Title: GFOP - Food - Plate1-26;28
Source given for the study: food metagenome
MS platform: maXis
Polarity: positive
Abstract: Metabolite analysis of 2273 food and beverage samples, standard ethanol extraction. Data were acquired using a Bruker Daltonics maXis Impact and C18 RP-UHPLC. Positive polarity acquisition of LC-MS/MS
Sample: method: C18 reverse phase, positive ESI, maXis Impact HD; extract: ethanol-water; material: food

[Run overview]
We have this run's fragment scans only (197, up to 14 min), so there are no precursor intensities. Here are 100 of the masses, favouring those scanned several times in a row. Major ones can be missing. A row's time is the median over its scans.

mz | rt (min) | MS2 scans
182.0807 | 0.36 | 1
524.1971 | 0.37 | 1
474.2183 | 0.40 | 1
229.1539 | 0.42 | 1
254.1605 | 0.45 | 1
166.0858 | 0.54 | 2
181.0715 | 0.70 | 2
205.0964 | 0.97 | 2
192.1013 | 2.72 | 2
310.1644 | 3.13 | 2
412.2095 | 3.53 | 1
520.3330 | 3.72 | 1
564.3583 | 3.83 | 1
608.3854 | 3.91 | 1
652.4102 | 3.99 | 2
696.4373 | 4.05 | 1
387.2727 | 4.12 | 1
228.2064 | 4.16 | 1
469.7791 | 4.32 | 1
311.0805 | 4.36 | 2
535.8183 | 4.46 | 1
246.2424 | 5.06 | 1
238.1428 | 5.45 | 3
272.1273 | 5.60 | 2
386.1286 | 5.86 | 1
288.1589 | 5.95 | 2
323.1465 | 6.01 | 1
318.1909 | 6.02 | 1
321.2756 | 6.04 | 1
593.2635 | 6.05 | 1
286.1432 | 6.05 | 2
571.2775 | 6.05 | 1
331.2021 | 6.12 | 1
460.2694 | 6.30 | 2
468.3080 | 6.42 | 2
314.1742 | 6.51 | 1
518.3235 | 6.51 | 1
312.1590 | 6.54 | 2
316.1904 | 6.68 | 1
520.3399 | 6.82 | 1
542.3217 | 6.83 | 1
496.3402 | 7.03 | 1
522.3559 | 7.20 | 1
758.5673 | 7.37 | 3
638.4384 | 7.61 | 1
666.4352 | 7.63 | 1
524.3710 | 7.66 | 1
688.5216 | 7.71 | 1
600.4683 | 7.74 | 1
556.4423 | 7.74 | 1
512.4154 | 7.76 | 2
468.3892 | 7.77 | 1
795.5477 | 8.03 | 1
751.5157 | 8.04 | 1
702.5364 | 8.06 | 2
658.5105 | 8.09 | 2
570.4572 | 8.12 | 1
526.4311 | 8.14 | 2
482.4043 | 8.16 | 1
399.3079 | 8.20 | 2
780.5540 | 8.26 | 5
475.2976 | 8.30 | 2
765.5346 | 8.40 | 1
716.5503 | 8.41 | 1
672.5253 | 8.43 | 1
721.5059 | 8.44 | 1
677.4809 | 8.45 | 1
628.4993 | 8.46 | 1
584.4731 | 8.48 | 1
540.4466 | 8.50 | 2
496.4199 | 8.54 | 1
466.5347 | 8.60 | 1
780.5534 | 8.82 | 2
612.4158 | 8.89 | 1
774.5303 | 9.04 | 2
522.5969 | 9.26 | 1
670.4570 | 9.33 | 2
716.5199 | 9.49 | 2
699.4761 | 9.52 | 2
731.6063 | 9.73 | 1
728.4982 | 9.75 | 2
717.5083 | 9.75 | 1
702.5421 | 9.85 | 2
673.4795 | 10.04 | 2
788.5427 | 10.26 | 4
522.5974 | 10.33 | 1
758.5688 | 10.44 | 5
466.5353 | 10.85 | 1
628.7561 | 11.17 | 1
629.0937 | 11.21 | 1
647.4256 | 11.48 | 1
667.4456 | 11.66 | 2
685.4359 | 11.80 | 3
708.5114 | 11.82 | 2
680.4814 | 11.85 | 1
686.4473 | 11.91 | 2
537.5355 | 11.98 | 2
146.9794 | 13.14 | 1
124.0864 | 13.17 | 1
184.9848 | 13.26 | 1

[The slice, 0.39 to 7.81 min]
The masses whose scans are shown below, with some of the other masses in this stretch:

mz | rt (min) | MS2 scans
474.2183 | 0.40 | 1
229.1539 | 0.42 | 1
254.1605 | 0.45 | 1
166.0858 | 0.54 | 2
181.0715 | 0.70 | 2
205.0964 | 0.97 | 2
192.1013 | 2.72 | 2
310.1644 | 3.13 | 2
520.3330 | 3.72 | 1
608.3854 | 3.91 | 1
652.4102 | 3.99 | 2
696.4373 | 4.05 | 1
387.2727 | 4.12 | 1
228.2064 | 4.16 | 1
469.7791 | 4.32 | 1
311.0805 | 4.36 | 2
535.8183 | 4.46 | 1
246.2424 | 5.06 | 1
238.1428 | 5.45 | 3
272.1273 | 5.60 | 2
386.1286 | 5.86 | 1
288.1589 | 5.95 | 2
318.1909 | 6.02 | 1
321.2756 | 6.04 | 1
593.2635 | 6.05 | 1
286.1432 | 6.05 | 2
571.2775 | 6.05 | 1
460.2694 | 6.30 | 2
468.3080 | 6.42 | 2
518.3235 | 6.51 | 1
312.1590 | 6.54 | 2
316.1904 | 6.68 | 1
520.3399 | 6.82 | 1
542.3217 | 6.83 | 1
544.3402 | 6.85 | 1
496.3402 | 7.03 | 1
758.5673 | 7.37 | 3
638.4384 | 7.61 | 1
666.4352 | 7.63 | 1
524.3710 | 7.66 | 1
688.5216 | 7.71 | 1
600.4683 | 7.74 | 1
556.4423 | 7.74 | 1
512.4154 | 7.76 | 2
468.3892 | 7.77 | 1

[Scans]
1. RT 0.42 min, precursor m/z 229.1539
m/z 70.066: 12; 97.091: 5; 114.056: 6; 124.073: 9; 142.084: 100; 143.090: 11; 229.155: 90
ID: Composition C11H21N2O3+; not identified further. A better scan would help confirm this. Some main peaks are unassigned, so the spectrum may be mixed.

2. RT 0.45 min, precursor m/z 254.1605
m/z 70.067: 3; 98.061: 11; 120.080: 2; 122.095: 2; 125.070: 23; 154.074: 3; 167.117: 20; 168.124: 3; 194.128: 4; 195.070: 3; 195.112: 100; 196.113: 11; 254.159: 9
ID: Tentatively Verpacamide A, NC(N)=NCCCC1NC(=O)C2CCCN2C1=O or a related isomer (C11H19N5O2, [M+H]+). Class: Carboxylic acids and derivatives.
Peaks: 254.159 = C11H20N5O2+ (precursor); 195.112 = C10H15N2O2+ (CH5N3 lost); 194.128 = C10H16N3O+ (CH4N2O lost); 167.117 = C7H13N5+•; 125.070 = C6H9N2O+ (C5H11N3O lost); 98.061 = C5H8NO+ (C6H12N4O lost)

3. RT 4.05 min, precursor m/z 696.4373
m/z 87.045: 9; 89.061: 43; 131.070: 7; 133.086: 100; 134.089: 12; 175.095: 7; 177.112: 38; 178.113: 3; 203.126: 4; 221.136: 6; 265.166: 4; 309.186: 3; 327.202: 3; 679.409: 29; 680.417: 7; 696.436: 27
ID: [M+NH4]+ of C30H62O16, probably HO-PEG15-OH, OCCOCCOCCOCCOCCOCCOCCOCCOCCOCCOCCOCCOCCOCCOCCO. Class: Organooxygen compounds.
Peaks: 696.436 = C30H66NO16+ (precursor); 679.409 = C30H63O16+ (NH3 lost); 265.166 = C12H25O6+ (piece *CCOCCOCCOCCOCCOCCO); 177.112 = C8H17O4+ (piece *CCOCCOCCOCCO); 175.095 = C8H15O4+; 133.086 = C6H13O3+ (piece *CCOCCOCCO); 131.070 = C6H11O3+; 89.061 = C4H9O2+ (piece *CCOCCO)
Structure candidates for C30H62O16 [M+NH4]+, most likely first: HO-PEG15-OH, OCCOCCOCCOCCOCCOCCOCCOCCOCCOCCOCCOCCOCCOCCOCCO: 76%; other: 24%

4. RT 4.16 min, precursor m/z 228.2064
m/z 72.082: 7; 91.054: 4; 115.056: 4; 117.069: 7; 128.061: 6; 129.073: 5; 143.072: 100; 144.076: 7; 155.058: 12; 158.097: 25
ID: Low-mass fragments fit 72.082 C4H10N+.

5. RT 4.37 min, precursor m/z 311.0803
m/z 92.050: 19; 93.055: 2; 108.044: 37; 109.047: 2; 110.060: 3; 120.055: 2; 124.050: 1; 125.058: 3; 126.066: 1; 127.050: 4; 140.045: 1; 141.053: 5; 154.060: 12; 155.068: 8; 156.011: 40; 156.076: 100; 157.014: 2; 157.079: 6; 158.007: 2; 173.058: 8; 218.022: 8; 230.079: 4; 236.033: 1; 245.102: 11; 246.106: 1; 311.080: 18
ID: [M+H]+ of C12H14N4O4S, probably Sulfadimethoxine, COc1cc(NS(=O)(=O)c2ccc(N)cc2)nc(OC)n1. Class: Benzene and substituted derivatives.
Peaks: 311.080 = C12H15N4O4S+ (precursor); 245.102 = C12H13N4O2+ (H2O2S lost); 218.022 = C6H8N3O4S+ (piece *S(=O)(=O)Nc1cc(OC)nc(OC)n1); 156.076 = C6H10N3O2+ (piece *Nc1cc(OC)nc(OC)n1); 156.011 = C6H6NO2S+ (piece *S(=O)(=O)c1ccc(N)cc1); 154.060 = C6H8N3O2+ (piece *Nc1cc(OC)nc(OC)n1); 108.044 = C6H6NO+; 92.050 = C6H6N+ (piece *c1ccc(N)cc1)
Structure candidates for C12H14N4O4S [M+H]+, most likely first: Sulfadimethoxine, COc1cc(NS(=O)(=O)c2ccc(N)cc2)nc(OC)n1: 79%; sulphamoprine, COc1cc(OC)nc(NS(=O)(=O)c2ccc(N)cc2)n1: 9%; Sulfadoxine, COc1ncnc(NS(=O)(=O)c2ccc(N)cc2)c1OC: 5%; other: 7%

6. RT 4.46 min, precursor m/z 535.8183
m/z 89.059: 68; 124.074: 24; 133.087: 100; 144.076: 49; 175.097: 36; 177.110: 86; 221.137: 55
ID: Low-mass fragments fit 144.076 C5H10N3O2+, 89.059 C4H9O2+. Commonly read as 89.059 (polyethylene glycol unit), though other structures fit.

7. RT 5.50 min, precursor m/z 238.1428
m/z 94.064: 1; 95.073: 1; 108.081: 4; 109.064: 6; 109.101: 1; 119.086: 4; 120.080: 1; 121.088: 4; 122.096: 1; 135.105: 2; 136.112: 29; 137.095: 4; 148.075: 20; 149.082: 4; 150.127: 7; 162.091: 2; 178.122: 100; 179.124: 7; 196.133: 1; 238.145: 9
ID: Ion C13H20NO3+, likely [M+H]+ of C13H19NO3; structure open.
Peaks: 238.145 = C13H20NO3+ (precursor); 178.122 = C11H16NO+ (C2H4O2 lost); 150.127 = C10H16N+ (C3H4O3 lost); 148.075 = C9H10NO+ (C4H10O2 lost); 136.112 = C9H14N+ (C4H6O3 lost); 109.064 = C7H9O+ (C6H11NO2 lost)

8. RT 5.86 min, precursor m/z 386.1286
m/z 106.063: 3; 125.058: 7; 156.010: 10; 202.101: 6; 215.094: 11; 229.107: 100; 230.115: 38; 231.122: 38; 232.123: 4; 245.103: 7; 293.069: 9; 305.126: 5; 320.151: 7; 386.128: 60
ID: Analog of Sulfapyrazole (Cc1cc(NS(=O)(=O)c2ccc(N)cc2)n(-c2ccccc2)n1); mass difference +57.0215, +C2H3NO. (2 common, 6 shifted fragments) Likely C18H19N5O3S, observed as [M+H]+. Treat the relationship as a lead only.
Peaks: 386.128 = C18H20N5O3S+ (precursor); 293.069 = C12H13N4O3S+ (C6H7N lost); 231.122 = C12H15N4O+ (C6H5NO2S lost); 230.115 = C12H14N4O+•; 229.107 = C12H13N4O+ (C6H7NO2S lost); 215.094 = C13H13NO2+•; 156.010 = C4H4N4OS+•

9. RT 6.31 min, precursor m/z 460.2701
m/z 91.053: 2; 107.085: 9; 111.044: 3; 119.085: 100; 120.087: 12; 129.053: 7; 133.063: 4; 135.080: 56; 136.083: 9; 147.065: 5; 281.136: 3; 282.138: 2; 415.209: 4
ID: Tentative composition C26H38NO6+. A better scan would help confirm this.
Peaks: 147.065 = C6H11O4+; 135.080 = C9H11O+; 129.053 = C6H9O3+; 119.085 = C9H11+; 107.085 = C8H11+

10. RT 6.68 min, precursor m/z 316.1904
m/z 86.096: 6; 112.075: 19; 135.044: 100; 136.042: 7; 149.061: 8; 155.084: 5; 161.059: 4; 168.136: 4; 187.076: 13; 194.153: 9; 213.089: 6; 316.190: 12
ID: [M+H]+ of C19H25NO3, probably piperettine, O=C(CCCCC=Cc1ccc2c(c1)OCO2)N1CCCCC1. Class: Benzodioxoles.
Peaks: 316.190 = C19H26NO3+ (precursor); 194.153 = C12H20NO+ (piece *C=CCCCCC(=O)N1CCCCC1); 187.076 = C12H11O2+ (C7H15NO lost); 161.059 = C10H9O2+ (piece *CC=Cc1ccc2c(c1)OCO2); 135.044 = C8H7O2+ (C11H19NO lost); 112.075 = C6H10NO+ (piece *C(=O)N1CCCCC1); 86.096 = C5H12N+ (piece *N1CCCCC1)
Structure candidates for C19H25NO3 [M+H]+, most likely first: piperettine, O=C(CCCCC=Cc1ccc2c(c1)OCO2)N1CCCCC1: 79%; other: 21%

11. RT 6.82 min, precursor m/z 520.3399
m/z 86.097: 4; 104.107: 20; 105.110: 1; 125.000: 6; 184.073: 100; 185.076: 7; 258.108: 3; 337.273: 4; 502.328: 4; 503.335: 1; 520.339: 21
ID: lysophosphatidylcholine; LPC 18:2; C26H50NO7P; [M+H]+.
Peaks: 520.339 = C26H51NO7P+ (precursor); 502.328 = C26H49NO6P+ (H2O lost); 184.073 = C5H15NO4P+; 125.000 = C2H6O4P+; 104.107 = C5H14NO+

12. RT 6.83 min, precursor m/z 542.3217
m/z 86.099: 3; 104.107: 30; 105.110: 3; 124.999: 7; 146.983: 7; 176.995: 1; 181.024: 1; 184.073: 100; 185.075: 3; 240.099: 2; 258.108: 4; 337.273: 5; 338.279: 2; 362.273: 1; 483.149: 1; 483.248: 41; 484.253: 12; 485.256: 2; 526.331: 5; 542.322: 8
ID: Elutes with scan 11, and together they fit one molecule, C26H50NO7P, as [M+H]+ there and [M+Na]+ here. So this ion is probably C26H50NNaO7P+.
Peaks: 542.322 = C26H50NNaO7P+ (precursor); 483.248 = C23H41NaO7P+ (C3H9N lost); 146.983 = C4H4O4P+; 104.107 = C5H14NO+

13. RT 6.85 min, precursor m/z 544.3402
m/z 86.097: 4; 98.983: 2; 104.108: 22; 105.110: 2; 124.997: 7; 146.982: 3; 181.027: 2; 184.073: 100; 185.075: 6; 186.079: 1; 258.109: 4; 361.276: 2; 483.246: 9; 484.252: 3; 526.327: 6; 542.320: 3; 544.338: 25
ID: Likely the lipid LPC 20:4 (C28H50NO7P, [M+H]+).
Peaks: 544.338 = C28H51NO7P+ (precursor); 526.327 = C28H49NO6P+ (H2O lost); 258.109 = C8H21NO6P+; 184.073 = C5H15NO4P+; 104.108 = C5H14NO+

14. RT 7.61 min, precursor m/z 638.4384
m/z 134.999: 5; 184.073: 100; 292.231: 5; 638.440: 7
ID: Ion C32H65NO9P+, likely [M+H]+ of C32H64NO9P; structure open.
Peaks: 638.440 = C32H65NO9P+ (precursor); 184.073 = C5H15NO4P+
Structure candidates for C32H65NO9P [M]+, most likely first: CCCCCCCCCCCC(=O)OC(O)C(COP(=O)(O)OCC[N+](C)(C)C)OC(=O)CCCCCCCCCCC: 5%; other: 95%

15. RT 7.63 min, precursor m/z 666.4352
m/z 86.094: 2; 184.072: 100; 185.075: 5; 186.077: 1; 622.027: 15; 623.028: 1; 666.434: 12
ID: Tentatively the lipid PC 25:1;O2 (C33H64NO10P, [M+H]+).
Peaks: 666.434 = C33H65NO10P+ (precursor); 184.072 = C5H15NO4P+

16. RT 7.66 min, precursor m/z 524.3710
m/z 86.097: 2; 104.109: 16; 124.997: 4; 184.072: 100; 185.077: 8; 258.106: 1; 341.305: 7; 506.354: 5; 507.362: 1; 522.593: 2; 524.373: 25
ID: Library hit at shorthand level: LPC 18:0 | C26H54NO7P | [M+H]+. Branching and the place of the chain on the backbone are not determined.
Peaks: 524.373 = C26H55NO7P+ (precursor); 341.305 = C21H41O3+ (C5H14NO4P lost); 184.072 = C5H15NO4P+; 86.097 = C5H12N+

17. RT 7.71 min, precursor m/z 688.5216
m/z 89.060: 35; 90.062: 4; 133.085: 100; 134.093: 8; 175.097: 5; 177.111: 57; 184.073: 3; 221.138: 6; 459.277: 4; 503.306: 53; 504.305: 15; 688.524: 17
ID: Ion C34H74NO12+, likely [M+NH4]+ of C34H70O12; structure open.
Peaks: 688.524 = C34H74NO12+ (precursor); 503.306 = C22H47O12+ (C12H27N lost); 221.138 = C10H21O5+; 177.111 = C8H17O4+; 175.097 = C8H15O4+; 133.085 = C6H13O3+; 89.060 = C4H9O2+

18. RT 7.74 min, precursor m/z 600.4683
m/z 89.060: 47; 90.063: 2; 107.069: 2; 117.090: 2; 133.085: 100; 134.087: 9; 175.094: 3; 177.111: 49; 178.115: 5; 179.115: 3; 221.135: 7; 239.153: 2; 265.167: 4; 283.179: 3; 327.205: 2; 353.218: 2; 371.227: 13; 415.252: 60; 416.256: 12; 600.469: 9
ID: Likely Polidocanol, CCCCCCCCCCCCOCCOCCOCCOCCOCCOCCOCCOCCOCCO or a close isomer (C30H62O10, [M+NH4]+).
Peaks: 600.469 = C30H66NO10+ (precursor); 415.252 = C18H39O10+ (C12H27N lost); 371.227 = C16H35O9+; 177.111 = C8H17O4+; 133.085 = C6H13O3+; 89.060 = C4H9O2+

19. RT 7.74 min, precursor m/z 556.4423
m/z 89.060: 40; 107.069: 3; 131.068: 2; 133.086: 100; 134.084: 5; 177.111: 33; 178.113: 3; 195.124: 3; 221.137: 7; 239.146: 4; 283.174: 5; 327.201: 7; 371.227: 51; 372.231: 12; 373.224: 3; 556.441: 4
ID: Tentatively Octaethylene glycol monododecyl ether, CCCCCCCCCCCCOCCOCCOCCOCCOCCOCCOCCOCCO or a related isomer (C28H58O9, [M+NH4]+).
Peaks: 556.441 = C28H62NO9+ (precursor); 371.227 = C16H35O9+ (C12H27N lost); 327.201 = C14H31O8+; 283.174 = C12H27O7+; 221.137 = C10H21O5+; 177.111 = C8H17O4+; 133.086 = C6H13O3+; 89.060 = C4H9O2+

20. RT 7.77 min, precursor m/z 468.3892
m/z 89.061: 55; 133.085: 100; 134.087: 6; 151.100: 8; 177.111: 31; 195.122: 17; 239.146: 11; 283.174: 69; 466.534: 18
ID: Ion C24H54NO7+, likely [M+NH4]+ of C24H50O7; structure open. Class: Organooxygen compounds.
Peaks: 283.174 = C12H27O7+ (C12H27N lost); 195.122 = C8H19O5+

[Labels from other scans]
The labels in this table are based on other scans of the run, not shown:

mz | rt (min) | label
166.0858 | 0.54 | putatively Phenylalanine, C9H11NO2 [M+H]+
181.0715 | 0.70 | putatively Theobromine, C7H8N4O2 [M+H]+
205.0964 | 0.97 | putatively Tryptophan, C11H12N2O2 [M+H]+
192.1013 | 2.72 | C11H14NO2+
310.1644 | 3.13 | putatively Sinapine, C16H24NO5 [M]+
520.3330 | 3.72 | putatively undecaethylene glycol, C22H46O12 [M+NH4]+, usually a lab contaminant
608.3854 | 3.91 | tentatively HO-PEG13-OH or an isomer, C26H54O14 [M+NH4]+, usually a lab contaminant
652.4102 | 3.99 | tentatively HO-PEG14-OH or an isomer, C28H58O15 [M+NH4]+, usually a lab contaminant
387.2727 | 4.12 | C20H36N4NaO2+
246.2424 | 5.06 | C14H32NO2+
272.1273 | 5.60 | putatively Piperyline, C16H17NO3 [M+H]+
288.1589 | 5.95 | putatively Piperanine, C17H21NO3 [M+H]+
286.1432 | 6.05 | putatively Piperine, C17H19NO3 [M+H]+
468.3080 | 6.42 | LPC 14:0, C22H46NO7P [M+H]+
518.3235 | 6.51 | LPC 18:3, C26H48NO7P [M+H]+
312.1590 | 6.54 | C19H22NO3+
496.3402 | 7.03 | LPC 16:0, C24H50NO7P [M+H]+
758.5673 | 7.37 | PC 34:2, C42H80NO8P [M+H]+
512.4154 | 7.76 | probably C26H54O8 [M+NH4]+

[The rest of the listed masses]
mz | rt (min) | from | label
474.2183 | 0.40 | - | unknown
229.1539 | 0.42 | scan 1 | probably C11H21N2O3+ (the spectrum may be mixed)
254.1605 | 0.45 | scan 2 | tentatively Verpacamide A or an isomer, C11H19N5O2 [M+H]+
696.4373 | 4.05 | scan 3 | likely HO-PEG15-OH, C30H62O16 [M+NH4]+, usually a lab contaminant
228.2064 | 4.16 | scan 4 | unknown
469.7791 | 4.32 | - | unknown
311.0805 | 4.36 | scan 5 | likely Sulfadimethoxine, C12H14N4O4S [M+H]+, often an added standard
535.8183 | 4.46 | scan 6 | unknown
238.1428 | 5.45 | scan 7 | probably C13H19NO3 [M+H]+
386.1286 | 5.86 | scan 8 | probably C18H19N5O3S [M+H]+
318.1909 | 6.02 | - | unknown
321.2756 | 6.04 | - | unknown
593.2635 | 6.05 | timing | probably [2M+Na]+ of the molecule that gives 286.1432 (putatively Piperine)
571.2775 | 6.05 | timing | probably [2M+H]+ of the molecule that gives 286.1432 (putatively Piperine)
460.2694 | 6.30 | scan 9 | tentatively C26H38NO6+
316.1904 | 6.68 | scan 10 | likely piperettine, C19H25NO3 [M+H]+
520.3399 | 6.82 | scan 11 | LPC 18:2, C26H50NO7P [M+H]+
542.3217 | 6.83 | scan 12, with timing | probably [M+Na]+ of the molecule that gives 520.3399 (LPC 18:2)
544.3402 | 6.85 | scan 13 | likely LPC 20:4, C28H50NO7P [M+H]+
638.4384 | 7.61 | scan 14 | probably C32H64NO9P [M+H]+
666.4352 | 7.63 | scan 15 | tentatively PC 25:1;O2, C33H64NO10P [M+H]+
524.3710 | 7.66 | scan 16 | putatively LPC 18:0, C26H54NO7P [M+H]+
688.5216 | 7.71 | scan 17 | probably C34H70O12 [M+NH4]+
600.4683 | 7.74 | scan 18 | likely Polidocanol or an isomer, C30H62O10 [M+NH4]+, usually a lab contaminant
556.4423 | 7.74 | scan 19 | tentatively Octaethylene glycol monododecyl ether or an isomer, C28H58O9 [M+NH4]+, usually a lab contaminant
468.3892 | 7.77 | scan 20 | probably C24H50O7 [M+NH4]+

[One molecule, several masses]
- At 6.05 min, 3 masses probably come from one molecule, putatively Piperine (C17H19NO3): 286.1432 [M+H]+, 571.2775 [2M+H]+ and 593.2635 [2M+Na]+.
- At 6.82 min, 2 masses probably come from one molecule, LPC 18:2 (C26H50NO7P): 520.3399 [M+H]+ and 542.3217 [M+Na]+.